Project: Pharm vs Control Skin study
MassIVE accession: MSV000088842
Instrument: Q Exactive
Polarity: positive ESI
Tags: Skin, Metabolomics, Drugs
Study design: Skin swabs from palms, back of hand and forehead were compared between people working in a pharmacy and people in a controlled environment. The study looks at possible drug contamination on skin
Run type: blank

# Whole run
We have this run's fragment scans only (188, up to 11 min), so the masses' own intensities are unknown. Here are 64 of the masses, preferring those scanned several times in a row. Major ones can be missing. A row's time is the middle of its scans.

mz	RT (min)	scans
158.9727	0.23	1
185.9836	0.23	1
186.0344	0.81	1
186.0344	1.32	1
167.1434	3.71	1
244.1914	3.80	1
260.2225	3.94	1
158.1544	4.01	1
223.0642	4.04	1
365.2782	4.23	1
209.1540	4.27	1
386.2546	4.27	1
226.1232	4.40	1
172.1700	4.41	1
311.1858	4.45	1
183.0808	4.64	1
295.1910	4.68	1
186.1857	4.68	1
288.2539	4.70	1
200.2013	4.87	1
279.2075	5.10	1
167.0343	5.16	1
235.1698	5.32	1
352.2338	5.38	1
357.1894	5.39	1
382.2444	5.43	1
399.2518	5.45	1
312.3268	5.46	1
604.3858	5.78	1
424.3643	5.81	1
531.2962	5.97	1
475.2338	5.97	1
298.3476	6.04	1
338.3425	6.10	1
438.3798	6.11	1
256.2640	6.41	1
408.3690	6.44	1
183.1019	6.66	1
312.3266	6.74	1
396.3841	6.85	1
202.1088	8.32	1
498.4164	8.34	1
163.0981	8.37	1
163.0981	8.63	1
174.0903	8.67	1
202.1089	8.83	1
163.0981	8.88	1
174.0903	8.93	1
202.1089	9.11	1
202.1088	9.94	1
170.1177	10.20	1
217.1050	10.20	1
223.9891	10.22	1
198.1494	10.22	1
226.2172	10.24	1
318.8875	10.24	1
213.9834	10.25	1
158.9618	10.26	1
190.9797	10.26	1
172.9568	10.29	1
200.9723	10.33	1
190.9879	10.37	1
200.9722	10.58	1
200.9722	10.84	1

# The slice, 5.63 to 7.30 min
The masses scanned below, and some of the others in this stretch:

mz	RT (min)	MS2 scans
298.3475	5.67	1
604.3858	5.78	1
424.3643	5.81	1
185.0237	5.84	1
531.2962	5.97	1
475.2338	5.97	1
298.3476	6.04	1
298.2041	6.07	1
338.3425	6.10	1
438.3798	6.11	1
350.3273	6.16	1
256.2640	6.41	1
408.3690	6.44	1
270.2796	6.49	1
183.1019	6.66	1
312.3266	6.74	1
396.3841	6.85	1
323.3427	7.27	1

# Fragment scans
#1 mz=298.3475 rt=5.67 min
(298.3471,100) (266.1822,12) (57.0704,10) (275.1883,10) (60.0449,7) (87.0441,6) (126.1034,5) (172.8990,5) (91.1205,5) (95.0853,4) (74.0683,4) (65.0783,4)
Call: Ion formula probably C20H44N+. The call may need more than this one scan.

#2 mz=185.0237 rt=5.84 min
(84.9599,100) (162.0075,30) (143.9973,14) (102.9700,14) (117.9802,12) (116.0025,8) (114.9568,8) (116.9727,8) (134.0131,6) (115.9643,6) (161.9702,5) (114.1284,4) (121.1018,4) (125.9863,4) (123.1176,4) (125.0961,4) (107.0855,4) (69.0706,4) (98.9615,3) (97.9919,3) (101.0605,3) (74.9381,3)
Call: Probably not a sample metabolite as such: calcium adduct ion, CaC5H9N2O3+. (p = 0.93)

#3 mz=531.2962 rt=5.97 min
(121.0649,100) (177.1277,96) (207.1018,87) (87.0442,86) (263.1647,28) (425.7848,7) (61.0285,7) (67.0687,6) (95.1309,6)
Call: [M+H]+ of C30H42O8, probably Cc1cc(CCC(=O)OCCOCCOCCOC(=O)CCc2cc(C)c(O)c(C(C)(C)C)c2)ccc1O. (p = 0.72). Class: Benzene and substituted derivatives.
Structure candidates for C30H42O8 [M+H]+, most likely first: Cc1cc(CCC(=O)OCCOCCOCCOC(=O)CCc2cc(C)c(O)c(C(C)(C)C)c2)ccc1O: 0.72 | other: 0.28
Annotated peaks: 61.0285: C2H5O2+ | 87.0442: C4H7O2+ | 121.0649: C8H9O+ | 177.1277: C12H17O+ | 207.1018: C12H15O3+ | 263.1647: C16H23O3+

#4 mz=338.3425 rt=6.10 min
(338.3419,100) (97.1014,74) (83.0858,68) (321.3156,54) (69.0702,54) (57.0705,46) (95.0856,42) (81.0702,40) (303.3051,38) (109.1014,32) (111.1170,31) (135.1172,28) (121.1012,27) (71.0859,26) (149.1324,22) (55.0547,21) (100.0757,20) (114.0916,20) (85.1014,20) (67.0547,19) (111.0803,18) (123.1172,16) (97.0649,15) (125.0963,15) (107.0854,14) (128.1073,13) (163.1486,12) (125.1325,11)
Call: Likely formula C22H43NO ([M+H]+, ion C22H44NO+). (p = 0.95). Class: Fatty Acyls.
Annotated peaks: 55.0547: C4H7+ | 57.0705: C4H9+ | 67.0547: C5H7+ | 69.0702: C5H9+ | 71.0859: C5H11+ | 81.0702: C6H9+ | 83.0858: C6H11+ | 85.1014: C6H13+ | 95.0856: C7H11+ | 97.0649: C6H9O+ | 97.1014: C7H13+ | 100.0757: C5H10NO+ | 107.0854: C8H11+ | 109.1014: C8H13+ | 111.0803: C7H11O+ | 111.1170: C8H15+ | 114.0916: C6H12NO+ | 121.1012: C9H13+ | 123.1172: C9H15+ | 125.0963: C8H13O+ | 125.1325: C9H17+ | 128.1073: C7H14NO+ | 135.1172: C10H15+ | 149.1324: C11H17+ | 163.1486: C12H19+ | 303.3051: C22H39+ | 321.3156: C22H41O+ | 338.3419: C22H44NO+ (precursor)

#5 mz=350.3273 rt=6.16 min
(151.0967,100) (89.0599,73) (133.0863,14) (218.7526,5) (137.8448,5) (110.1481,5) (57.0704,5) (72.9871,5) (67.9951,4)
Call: Likely formula C19H40O4 ([M+NH4]+, ion C19H44NO4+). (p = 0.93). Class: Organooxygen compounds.
Structure candidates for C19H40O4 [M+NH4]+, most likely first: 2-[2-(2-tridecoxyethoxy)ethoxy]ethanol, CCCCCCCCCCCCCOCCOCCOCCO: 0.50 | 2-[2-(2-tridecan-2-yloxyethoxy)ethoxy]ethanol, CCCCCCCCCCCC(C)OCCOCCOCCO: 0.09 | other: 0.41
Annotated peaks: 57.0704: C4H9+ | 151.0967: C6H15O4+

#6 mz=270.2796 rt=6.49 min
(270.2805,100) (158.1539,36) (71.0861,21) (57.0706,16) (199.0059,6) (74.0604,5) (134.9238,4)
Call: Likely formula C17H35NO ([M+H]+, ion C17H36NO+). (p = 0.96).
Structure candidates for C17H35NO [M+H]+, most likely first: N,N-bis(2-ethylhexyl)formamide, CCCCC(CC)CN(C=O)CC(CC)CCCC: 0.28 | N,N-dioctylformamide, CCCCCCCCN(C=O)CCCCCCCC: 0.06 | N-octylnonanamide, CCCCCCCCNC(=O)CCCCCCCC: 0.04 | other: 0.62
Annotated peaks: 57.0706: C4H9+ | 71.0861: C5H11+ | 74.0604: C3H8NO+ | 158.1539: C9H20NO+ | 270.2805: C17H36NO+ (precursor)

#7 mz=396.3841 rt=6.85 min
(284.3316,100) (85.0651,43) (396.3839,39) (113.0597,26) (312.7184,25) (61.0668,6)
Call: The ion is C25H50NO2+. (p = 0.96).
Structure candidates for C25H50NO2 [M]+, most likely first: C=C(C)C(=O)OCC[N+](C)(CCCCCC)CCCCCCCCCCCC: 0.13 | C=C(C)C(=O)OCC[N+](C)(C)CCCCCCCCCCCCCCCCC: 0.08 | other: 0.79
Annotated peaks: 85.0651: C5H9O+ | 113.0597: C6H9O2+ | 284.3316: C19H42N+ | 396.3839: C25H50NO2+ (precursor)

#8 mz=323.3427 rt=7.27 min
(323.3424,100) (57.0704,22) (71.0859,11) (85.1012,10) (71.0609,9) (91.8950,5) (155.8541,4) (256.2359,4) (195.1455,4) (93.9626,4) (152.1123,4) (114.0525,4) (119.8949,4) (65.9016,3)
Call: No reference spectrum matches. Tentative formulas, best first: C21H43N2+ 0.37. Small ions: 85.1012 C6H13+, 71.0859 C5H11+, 71.0609 C3H7N2+, 57.0704 C4H9+.

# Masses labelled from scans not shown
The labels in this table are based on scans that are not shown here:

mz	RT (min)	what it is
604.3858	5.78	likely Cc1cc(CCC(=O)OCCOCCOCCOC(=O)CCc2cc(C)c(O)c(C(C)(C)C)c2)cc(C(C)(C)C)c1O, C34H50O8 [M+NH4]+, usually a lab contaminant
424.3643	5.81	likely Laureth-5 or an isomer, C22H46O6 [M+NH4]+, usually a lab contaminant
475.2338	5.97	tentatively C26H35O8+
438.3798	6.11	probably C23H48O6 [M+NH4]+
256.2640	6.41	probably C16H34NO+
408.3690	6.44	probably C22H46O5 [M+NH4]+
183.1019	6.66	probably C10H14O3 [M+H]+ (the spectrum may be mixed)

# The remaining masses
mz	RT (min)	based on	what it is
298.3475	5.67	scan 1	tentatively C20H44N+
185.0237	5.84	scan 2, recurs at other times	probably a calcium adduct ion (perhaps background, or a peak's tail)
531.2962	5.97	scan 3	likely Cc1cc(CCC(=O)OCCOCCOCCOC(=O)CCc2cc(C)c(O)c(C(C)(C)C)c2)ccc1O, C30H42O8 [M+H]+, usually a lab contaminant
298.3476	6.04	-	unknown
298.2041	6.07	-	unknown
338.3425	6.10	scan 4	probably C22H43NO [M+H]+
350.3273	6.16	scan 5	probably C19H40O4 [M+NH4]+
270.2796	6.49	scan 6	probably C17H35NO [M+H]+
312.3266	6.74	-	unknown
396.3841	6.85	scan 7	C25H50NO2+
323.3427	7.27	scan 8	unknown